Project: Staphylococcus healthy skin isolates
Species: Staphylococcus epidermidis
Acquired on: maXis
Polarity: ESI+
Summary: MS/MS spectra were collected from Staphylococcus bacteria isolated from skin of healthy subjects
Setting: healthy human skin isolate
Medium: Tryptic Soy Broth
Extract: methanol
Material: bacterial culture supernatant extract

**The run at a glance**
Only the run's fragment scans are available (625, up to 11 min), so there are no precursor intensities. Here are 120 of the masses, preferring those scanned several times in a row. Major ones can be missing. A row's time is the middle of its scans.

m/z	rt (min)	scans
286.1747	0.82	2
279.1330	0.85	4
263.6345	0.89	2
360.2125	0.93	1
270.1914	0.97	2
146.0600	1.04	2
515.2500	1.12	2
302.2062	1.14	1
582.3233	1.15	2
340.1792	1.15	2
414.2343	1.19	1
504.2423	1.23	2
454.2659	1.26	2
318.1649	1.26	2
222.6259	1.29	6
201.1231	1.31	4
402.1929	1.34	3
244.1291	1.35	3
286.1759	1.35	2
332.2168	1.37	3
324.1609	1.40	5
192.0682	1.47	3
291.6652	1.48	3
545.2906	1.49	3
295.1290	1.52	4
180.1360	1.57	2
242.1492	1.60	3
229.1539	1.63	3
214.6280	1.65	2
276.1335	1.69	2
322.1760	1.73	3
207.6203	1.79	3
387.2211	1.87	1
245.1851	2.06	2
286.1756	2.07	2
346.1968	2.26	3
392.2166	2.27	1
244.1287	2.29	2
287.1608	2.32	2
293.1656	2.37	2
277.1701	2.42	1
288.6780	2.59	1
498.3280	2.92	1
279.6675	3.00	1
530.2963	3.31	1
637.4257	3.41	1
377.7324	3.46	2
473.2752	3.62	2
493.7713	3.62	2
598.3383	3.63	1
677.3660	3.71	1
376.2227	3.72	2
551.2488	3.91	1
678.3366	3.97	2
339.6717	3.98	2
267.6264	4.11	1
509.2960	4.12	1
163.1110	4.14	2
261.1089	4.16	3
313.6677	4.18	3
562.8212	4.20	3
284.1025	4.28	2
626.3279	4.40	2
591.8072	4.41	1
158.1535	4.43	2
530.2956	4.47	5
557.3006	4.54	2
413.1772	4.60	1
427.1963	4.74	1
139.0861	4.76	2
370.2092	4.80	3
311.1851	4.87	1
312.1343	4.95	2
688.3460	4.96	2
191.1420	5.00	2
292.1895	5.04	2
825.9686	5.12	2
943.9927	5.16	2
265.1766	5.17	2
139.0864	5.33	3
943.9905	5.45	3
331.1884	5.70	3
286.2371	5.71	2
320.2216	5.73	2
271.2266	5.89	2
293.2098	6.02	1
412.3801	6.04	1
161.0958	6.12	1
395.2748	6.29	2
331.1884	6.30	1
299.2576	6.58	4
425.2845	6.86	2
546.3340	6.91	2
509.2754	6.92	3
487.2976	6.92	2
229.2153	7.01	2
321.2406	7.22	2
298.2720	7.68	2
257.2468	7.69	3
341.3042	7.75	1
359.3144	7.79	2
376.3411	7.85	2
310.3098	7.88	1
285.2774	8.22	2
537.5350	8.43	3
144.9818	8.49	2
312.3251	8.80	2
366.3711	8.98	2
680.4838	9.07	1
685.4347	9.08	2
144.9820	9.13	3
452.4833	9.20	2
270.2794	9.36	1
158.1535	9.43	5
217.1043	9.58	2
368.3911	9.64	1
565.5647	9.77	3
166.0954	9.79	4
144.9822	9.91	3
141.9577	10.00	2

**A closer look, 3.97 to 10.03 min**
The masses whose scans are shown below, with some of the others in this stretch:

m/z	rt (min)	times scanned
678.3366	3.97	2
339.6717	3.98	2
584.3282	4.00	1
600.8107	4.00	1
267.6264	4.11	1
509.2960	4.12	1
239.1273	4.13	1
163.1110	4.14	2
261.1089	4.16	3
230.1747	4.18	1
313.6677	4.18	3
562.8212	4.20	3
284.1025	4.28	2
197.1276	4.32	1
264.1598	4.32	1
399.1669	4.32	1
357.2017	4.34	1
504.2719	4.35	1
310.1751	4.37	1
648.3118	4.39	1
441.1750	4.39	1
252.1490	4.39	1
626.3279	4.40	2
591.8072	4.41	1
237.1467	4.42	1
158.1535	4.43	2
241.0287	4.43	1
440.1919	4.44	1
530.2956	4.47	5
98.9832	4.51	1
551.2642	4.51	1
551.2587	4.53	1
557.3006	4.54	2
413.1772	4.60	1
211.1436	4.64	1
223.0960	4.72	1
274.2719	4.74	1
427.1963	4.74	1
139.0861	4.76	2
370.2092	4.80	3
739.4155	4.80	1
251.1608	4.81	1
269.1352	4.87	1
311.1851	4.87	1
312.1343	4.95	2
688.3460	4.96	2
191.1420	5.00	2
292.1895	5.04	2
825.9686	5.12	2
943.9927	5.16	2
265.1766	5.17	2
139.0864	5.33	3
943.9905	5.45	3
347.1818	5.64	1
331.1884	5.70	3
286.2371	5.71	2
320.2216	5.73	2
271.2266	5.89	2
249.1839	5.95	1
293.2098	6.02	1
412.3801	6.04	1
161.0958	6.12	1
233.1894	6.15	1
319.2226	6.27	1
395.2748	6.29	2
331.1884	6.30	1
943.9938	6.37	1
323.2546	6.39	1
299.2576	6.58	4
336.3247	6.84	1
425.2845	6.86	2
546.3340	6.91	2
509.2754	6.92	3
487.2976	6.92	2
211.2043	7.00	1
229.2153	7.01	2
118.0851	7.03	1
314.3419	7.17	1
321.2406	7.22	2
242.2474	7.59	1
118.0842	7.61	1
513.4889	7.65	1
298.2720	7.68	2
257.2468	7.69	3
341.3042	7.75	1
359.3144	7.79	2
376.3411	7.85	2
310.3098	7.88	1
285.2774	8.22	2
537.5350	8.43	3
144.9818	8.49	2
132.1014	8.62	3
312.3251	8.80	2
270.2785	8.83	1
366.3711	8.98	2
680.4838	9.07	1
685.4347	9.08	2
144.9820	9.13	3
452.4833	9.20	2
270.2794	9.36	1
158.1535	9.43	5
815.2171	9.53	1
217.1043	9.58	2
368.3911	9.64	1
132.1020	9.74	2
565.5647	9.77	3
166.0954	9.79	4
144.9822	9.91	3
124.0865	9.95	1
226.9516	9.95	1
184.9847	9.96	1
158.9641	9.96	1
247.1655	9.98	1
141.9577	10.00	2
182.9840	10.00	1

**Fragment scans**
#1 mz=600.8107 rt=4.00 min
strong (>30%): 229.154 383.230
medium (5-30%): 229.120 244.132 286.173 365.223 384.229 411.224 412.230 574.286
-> No confident formula. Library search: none.

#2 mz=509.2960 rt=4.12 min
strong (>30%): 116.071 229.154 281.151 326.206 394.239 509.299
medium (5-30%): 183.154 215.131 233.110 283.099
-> Small ions: 116.071 C5H10NO2+. No confident formula. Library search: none.

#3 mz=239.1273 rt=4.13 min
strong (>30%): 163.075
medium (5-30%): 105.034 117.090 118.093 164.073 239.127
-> C13H19O4+; most likely C13H18O4 as [M+H]+. No structure assigned. A better scan would help confirm this.
Fragment ions: 239.127: precursor; 163.075: C10H11O2+ loss of C3H8O2; 117.090: C6H13O2+; 105.034: C7H5O+
Possible structures for C13H18O4 [M+H]+ (probability): 17% 1-(2-hydroxypropoxy)propan-2-yl benzoate, CC(O)COCC(C)OC(=O)c1ccccc1; 8% 1-(1-hydroxypropan-2-yloxy)propan-2-yl benzoate, CC(CO)OCC(C)OC(=O)c1ccccc1; 8% 2-(2-hydroxypropoxy)propyl benzoate, CC(O)COC(C)COC(=O)c1ccccc1; 5% 3-(3-hydroxypropoxy)propyl benzoate, O=C(OCCCOCCCO)c1ccccc1; 4% 2-(1-hydroxypropan-2-yloxy)propyl benzoate, CC(CO)OC(C)COC(=O)c1ccccc1; 58% none of these

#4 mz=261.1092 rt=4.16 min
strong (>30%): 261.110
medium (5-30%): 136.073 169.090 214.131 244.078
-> Appears at about the same time as scan 3, and the two masses fit one molecule, C13H18O4, as [M+H]+ there and [M+Na]+ here. From this scan alone: Tentative composition C15H17O4+. A better scan would help confirm this.

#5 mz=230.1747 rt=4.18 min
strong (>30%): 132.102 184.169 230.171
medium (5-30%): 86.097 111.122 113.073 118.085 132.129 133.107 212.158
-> C12H24NO3+; most likely C12H23NO3 as [M+H]+. No structure assigned. A better scan would help confirm this.
Fragment ions: 184.169: C11H22NO+ loss of CH2O2; 132.102: C6H14NO2+ loss of C6H10O; 118.085: C5H12NO2+; 86.097: C5H12N+

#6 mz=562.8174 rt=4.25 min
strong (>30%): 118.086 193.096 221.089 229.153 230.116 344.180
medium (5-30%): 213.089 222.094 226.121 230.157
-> Small ions: 118.086 C5H12NO2+. No confident formula. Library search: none.

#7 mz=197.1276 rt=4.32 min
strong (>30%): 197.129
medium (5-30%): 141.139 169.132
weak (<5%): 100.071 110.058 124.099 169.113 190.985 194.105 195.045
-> Tentative composition C10H17N2O2+.
Fragment ions: 197.129: precursor; 169.132: C9H17N2O+ loss of CO; 141.139: C8H17N2+ loss of C2O2; 110.058: C6H8NO+ loss of C4H9NO

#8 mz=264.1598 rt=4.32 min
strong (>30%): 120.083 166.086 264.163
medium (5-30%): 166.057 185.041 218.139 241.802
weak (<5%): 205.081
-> Tentatively Phe-C6:0, CCCCCC(=O)NC(Cc1ccccc1)C(=O)O (C15H21NO3, [M+H]+).
Fragment ions: 166.086: C9H12NO2+ loss of C6H10O
Possible structures for C15H21NO3 [M+H]+ (probability): 57% Phe-C6:0, CCCCCC(=O)NC(Cc1ccccc1)C(=O)O; 13% 2-(4-methylpentanoylamino)-3-phenylpropanoic acid, CC(C)CCC(=O)NC(Cc1ccccc1)C(=O)O; 30% none of these

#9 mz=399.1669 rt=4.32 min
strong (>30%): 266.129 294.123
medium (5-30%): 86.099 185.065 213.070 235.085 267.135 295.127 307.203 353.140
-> Formula candidates: C18H28N2O6P+ 0.12. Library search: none.

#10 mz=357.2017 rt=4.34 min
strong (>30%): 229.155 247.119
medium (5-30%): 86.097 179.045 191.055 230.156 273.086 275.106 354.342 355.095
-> Small ions: 86.097 C5H12N+. Commonly read as 86.097 (leucine or isoleucine immonium), though other structures fit. Formula candidates: C17H29N2O6+ 0.11. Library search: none.

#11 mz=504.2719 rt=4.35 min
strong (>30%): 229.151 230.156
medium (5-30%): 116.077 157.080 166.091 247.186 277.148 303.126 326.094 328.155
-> Tentative composition C26H38N3O7+. A better scan would help confirm this.
Fragment ions: 328.155: C19H22NO4+; 326.094: C13H16N3O7+; 303.126: C17H19O5+; 230.156: C15H20NO+
Possible structures for C26H37N3O7 [M+H]+ (probability): 10% CCC(C)C(NC(=O)C1CCCN1C(=O)C(NC(=O)c1ccccc1OC(C)=O)C(C)CC)C(=O)O; 90% none of these

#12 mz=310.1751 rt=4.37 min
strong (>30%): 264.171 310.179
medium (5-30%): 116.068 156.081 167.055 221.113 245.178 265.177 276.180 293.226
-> Tentative composition C15H24N3O4+. This ion alone may not settle the call.
Fragment ions: 310.179: precursor; 264.171: C14H22N3O2+ loss of CH2O2; 156.081: C11H10N+

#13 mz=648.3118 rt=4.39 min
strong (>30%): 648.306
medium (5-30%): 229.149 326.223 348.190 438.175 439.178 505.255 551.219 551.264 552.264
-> C31H43N7NaO7+; most likely C31H43N7O7 as [M+Na]+. No structure assigned. This ion alone may not settle the call.

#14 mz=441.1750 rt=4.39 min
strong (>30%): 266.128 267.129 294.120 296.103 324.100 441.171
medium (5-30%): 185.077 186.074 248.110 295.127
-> Formula candidates: C22H25N4O6+ 0.10. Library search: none.

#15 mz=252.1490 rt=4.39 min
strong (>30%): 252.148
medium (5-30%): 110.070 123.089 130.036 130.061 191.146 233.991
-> Tentative composition C16H18N3+. A better scan would help confirm this.

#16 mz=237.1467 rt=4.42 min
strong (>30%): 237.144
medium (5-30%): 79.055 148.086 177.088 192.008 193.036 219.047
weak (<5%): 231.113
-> Tentative composition C12H22NaO3+. This ion alone may not settle the call.

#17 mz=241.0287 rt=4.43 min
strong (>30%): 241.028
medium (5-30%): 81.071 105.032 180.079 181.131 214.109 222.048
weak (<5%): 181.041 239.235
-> Tentative composition C12H10NaO2S+. This ion alone may not settle the call.

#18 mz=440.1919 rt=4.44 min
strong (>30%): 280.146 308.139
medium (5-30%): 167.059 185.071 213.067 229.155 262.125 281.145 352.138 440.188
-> C22H26N5O5+; most likely C22H25N5O5 as [M+H]+. No structure assigned. A better scan would help confirm this.
Fragment ions: 440.188: precursor; 352.138: C18H18N5O3+ loss of C4H8O2; 280.146: C17H18N3O+; 262.125: C18H16NO+; 185.071: C11H9N2O+; 167.059: C11H7N2+
Possible structures for C22H25N5O5 [M+H]+ (probability): 13% CC(C)CC(NC(=O)c1cc2c(cn1)[nH]c1ccccc12)C(=O)NC(CC(N)=O)C(=O)O (in silico); 87% none of these

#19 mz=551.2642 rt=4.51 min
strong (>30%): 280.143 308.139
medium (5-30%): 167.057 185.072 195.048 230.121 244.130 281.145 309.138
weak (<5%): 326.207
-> C28H35N6O6+; most likely C28H34N6O6 as [M+H]+. No structure assigned. A better scan would help confirm this.
Fragment ions: 326.207: C16H28N3O4+; 309.138: C22H17N2+; 244.130: C10H18N3O4+; 185.072: C11H9N2O+; 167.057: C6H7N4O2+

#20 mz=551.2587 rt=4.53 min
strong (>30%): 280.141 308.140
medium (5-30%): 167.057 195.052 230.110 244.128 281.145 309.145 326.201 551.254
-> C28H35N6O6+; most likely C28H34N6O6 as [M+H]+. No structure assigned. A better scan would help confirm this.
Fragment ions: 551.254: precursor; 195.052: C7H7N4O3+

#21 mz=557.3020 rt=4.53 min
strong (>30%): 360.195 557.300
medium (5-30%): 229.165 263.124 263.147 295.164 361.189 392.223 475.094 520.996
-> Tentative composition C29H41N4O7+. A better scan would help confirm this.
Fragment ions: 557.300: precursor; 392.223: C25H30NO3+; 295.164: C15H23N2O4+; 263.124: C10H19N2O6+; 229.165: C10H21N4O2+

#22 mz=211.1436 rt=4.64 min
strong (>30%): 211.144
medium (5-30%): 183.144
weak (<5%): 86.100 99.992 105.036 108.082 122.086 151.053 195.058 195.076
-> The ion is C11H19N2O2+. A better scan would help confirm this.

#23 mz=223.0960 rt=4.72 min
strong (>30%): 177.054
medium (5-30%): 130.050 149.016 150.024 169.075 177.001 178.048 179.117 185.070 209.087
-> The ion is C12H15O4+. A better scan would help confirm this.
Fragment ions: 177.054: C10H9O3+ loss of C2H6O

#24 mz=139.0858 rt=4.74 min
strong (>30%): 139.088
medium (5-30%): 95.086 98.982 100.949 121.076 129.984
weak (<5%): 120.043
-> Tentative composition C7H11N2O+.

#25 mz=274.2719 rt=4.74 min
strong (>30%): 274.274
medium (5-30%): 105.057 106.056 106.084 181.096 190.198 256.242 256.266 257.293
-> Tentative composition C16H36NO2+. A better scan would help confirm this.

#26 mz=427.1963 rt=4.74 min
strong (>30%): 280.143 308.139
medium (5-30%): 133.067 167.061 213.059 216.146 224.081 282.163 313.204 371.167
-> C22H27N4O5+; most likely C22H26N4O5 as [M+H]+. No structure assigned.
Fragment ions: 371.167: C19H23N4O4+ loss of C3H4O; 313.204: C18H25N4O+; 308.139: C18H18N3O2+; 280.143: C17H18N3O+; 224.081: C13H10N3O+; 213.059: C7H9N4O4+; 167.061: C11H7N2+
Possible structures for C22H26N4O5 [M+H]+ (probability): 7% CC(C)CC(NC(=O)c1cc2c(cn1)[nH]c1ccccc12)C(=O)NC(C(=O)O)C(C)O; 6% CCC(C)C(NC(=O)c1cc2c(cn1)[nH]c1ccccc12)C(=O)NC(C(=O)O)C(C)O; 87% none of these

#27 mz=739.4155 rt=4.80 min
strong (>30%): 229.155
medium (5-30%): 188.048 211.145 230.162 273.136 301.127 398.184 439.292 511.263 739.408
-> C37H55N8O8+; most likely C37H54N8O8 as [M+H]+. No structure assigned.
Fragment ions: 739.408: precursor; 229.155: C11H21N2O3+; 211.145: C11H19N2O2+

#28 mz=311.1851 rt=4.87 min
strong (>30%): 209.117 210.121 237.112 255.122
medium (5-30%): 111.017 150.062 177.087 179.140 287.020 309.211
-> Mass differences fit C4H8 to 255.122. Small ions: 111.017 C4H3N2O2+. Formula candidates: C13H23N6O3+ 0.36. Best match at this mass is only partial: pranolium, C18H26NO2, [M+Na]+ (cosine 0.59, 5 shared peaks).

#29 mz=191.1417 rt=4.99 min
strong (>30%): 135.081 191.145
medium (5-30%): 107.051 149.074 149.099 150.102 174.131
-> The ion is C13H19O+.
Fragment ions: 191.145: precursor; 135.081: C9H11O+ loss of C4H8; 107.051: C7H7O+ loss of C6H12

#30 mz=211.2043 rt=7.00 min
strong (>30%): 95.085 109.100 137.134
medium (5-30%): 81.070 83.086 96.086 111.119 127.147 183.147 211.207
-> Tentative composition C14H27O+.
Fragment ions: 211.207: precursor; 137.134: C10H17+ loss of C4H10O; 127.147: C9H19+ loss of C5H8O; 109.100: C8H13+; 95.085: C7H11+; 83.086: C6H11+; 81.070: C6H9+

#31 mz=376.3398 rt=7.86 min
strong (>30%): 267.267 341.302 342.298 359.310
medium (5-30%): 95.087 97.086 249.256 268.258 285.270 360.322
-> The ion is C21H46NO4+.
Fragment ions: 342.298: C20H40NO3+; 341.302: C21H41O3+ loss of H2O + NH3; 267.267: C18H35O+; 249.256: C18H33+; 95.087: C7H11+

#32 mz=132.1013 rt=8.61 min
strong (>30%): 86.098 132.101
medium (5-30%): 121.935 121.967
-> C6H14NO2+; most likely C6H13NO2 as [M+H]+. No structure assigned.
Fragment ions: 132.101: precursor; 86.098: C5H12N+ loss of CH2O2
Possible structures for C6H13NO2 [M+H]+ (probability): 30% Isoleucine, CCC(C)C(N)C(=O)O; 5% Leucine, CC(C)CC(N)C(=O)O; 65% none of these

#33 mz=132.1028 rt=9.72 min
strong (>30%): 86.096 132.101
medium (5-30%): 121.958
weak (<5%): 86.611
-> C6H14NO2+; most likely C6H13NO2 as [M+H]+. No structure assigned. A better scan would help confirm this.
Fragment ions: 132.101: precursor; 86.096: C5H12N+ loss of CH2O2
Possible structures for C6H13NO2 [M+H]+ (probability): 28% Isoleucine, CCC(C)C(N)C(=O)O; 4% Leucine, CC(C)CC(N)C(=O)O; 68% none of these

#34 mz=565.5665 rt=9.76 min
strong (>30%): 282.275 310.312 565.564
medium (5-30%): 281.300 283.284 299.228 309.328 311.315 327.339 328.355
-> Tentative composition C36H73N2O2+.
Fragment ions: 565.564: precursor; 328.355: C21H46NO+; 327.339: C20H43N2O+; 310.312: C20H40NO+; 309.328: C20H41N2+
Possible structures for C36H72N2O2 [M+H]+ (probability): 21% N-[2-(hexadecanoylamino)ethyl]octadecanamide, CCCCCCCCCCCCCCCCCC(=O)NCCNC(=O)CCCCCCCCCCCCCCC; 7% N-[4-(hexadecanoylamino)butyl]hexadecanamide, CCCCCCCCCCCCCCCC(=O)NCCCCNC(=O)CCCCCCCCCCCCCCC; 72% none of these

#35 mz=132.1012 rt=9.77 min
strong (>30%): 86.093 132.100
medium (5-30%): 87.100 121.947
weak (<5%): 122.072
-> The ion is C6H14NO2+.

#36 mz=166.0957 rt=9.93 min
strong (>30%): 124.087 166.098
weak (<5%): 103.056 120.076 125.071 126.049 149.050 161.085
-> C8H12N3O+; most likely C8H11N3O as [M+H]+. No structure assigned.
Fragment ions: 166.098: precursor; 125.071: C6H9N2O+ loss of C2H3N; 124.087: C6H10N3+ loss of C2H2O

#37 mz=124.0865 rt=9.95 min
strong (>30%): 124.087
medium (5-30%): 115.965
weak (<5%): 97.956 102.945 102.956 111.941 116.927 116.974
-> Tentative composition C6H10N3+.

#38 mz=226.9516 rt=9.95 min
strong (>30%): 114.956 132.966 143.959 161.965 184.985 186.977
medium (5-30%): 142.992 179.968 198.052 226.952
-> Reads as salt cluster ion. A better scan would help confirm this.

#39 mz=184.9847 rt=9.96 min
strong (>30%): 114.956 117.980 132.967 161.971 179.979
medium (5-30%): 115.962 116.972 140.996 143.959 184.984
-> Reads as inorganic or metal-containing ion. A better scan would help confirm this.

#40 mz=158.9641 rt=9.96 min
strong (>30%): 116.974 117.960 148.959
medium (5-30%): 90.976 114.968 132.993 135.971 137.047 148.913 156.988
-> Reads as salt cluster ion.

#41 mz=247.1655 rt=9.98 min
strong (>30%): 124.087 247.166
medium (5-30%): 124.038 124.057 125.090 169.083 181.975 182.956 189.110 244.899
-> The ion is C12H19N6+. A better scan would help confirm this.
Fragment ions: 247.166: precursor; 124.087: C6H10N3+

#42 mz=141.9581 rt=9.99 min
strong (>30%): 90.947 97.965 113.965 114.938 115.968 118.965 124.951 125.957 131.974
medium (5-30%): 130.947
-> Reads as inorganic or metal-containing ion. A better scan would help confirm this.

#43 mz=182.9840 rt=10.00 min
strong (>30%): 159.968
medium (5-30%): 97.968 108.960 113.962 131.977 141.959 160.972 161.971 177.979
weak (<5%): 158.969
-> Reads as inorganic or metal-containing ion.

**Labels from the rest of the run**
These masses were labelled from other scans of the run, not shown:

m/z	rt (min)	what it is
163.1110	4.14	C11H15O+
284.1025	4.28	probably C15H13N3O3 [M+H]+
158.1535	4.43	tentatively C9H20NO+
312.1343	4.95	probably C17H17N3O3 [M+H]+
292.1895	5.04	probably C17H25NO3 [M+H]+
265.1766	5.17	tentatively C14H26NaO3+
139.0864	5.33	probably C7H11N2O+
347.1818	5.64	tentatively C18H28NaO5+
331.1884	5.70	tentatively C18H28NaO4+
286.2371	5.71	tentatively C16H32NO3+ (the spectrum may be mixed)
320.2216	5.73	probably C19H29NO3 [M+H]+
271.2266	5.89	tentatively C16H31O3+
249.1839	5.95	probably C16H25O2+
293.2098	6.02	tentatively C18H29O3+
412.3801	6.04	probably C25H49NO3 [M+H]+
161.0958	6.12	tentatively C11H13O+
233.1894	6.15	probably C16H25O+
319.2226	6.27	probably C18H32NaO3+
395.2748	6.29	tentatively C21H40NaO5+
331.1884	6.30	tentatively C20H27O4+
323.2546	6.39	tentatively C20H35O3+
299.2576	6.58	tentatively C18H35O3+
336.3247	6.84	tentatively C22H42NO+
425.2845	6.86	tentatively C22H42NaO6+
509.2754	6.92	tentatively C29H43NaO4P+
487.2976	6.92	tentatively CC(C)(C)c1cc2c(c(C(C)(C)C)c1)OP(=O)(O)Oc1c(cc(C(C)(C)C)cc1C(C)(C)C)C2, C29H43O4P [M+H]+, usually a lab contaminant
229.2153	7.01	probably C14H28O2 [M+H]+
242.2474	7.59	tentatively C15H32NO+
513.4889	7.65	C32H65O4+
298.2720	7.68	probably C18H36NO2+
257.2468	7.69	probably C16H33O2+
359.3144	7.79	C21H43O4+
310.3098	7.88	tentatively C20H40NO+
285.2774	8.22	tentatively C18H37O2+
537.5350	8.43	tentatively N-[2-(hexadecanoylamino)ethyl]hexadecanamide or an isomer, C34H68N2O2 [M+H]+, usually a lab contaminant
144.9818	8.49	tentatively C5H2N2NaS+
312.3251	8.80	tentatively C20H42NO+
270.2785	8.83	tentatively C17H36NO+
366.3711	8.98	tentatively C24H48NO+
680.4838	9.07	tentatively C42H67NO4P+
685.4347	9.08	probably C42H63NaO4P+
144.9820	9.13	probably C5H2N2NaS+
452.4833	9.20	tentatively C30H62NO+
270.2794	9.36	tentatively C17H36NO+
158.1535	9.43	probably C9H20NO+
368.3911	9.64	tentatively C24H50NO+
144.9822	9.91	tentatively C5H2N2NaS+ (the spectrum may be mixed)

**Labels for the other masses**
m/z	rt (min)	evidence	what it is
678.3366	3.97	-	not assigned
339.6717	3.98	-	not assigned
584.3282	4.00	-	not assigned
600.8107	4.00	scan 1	not assigned
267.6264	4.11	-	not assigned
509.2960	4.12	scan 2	not assigned
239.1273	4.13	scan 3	probably C13H18O4 [M+H]+
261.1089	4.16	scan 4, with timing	tentatively C15H17O4+, though it may just be [M+Na]+ of the molecule that gives 239.1273 (C13H18O4)
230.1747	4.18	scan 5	probably C12H23NO3 [M+H]+
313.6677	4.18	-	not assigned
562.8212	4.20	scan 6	not assigned
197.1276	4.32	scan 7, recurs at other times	tentatively C10H17N2O2+ (perhaps background, or a peak's tail)
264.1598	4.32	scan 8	tentatively Phe-C6:0, C15H21NO3 [M+H]+
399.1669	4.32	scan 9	not assigned
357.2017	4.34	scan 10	not assigned
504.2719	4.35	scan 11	tentatively C26H38N3O7+
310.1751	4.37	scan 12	tentatively C15H24N3O4+
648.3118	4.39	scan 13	probably C31H43N7O7 [M+Na]+
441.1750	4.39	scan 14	not assigned
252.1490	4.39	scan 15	tentatively C16H18N3+
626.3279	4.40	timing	probably [M+H]+ of the molecule that gives 648.3118 (C31H43N7O7)
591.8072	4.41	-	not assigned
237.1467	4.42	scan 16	tentatively C12H22NaO3+
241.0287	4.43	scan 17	tentatively C12H10NaO2S+
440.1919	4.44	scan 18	probably C22H25N5O5 [M+H]+
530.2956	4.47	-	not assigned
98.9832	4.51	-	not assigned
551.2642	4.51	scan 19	probably C28H34N6O6 [M+H]+
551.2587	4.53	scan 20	probably C28H34N6O6 [M+H]+
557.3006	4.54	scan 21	tentatively C29H41N4O7+
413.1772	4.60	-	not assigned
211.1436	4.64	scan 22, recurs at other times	probably C11H19N2O2+ (perhaps background, or a peak's tail)
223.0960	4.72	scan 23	probably C12H15O4+
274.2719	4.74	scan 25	tentatively C16H36NO2+
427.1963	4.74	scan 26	probably C22H26N4O5 [M+H]+
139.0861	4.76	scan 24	tentatively C7H11N2O+
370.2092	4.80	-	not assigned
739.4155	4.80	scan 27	probably C37H54N8O8 [M+H]+
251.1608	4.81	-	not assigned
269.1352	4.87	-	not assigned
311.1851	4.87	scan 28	not assigned
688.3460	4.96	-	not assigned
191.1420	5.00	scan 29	C13H19O+
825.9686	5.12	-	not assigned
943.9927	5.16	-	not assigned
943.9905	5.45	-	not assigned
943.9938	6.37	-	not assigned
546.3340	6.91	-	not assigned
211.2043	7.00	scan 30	tentatively C14H27O+
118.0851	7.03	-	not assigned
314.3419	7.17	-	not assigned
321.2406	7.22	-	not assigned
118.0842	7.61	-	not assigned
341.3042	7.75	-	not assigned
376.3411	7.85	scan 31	C21H46NO4+
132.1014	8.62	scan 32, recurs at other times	probably C6H13NO2 [M+H]+ (perhaps background, or a peak's tail)
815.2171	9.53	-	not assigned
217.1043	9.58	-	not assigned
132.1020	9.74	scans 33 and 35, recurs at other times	probably C6H13NO2 [M+H]+ (perhaps background, or a peak's tail)
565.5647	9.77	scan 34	tentatively C36H73N2O2+
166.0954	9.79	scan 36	probably C8H11N3O [M+H]+
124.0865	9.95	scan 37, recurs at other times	tentatively C6H10N3+ (perhaps background, or a peak's tail)
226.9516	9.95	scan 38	probably a salt cluster ion
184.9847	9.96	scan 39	probably an inorganic or metal-containing ion
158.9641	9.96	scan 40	probably a salt cluster ion
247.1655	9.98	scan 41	probably C12H19N6+
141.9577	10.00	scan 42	probably an inorganic or metal-containing ion
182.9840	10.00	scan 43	probably an inorganic or metal-containing ion

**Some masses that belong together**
- At 4.39 min, 2 masses probably come from one molecule, C31H43N7O7: 648.3118 [M+Na]+ and 626.3279 [M+H]+.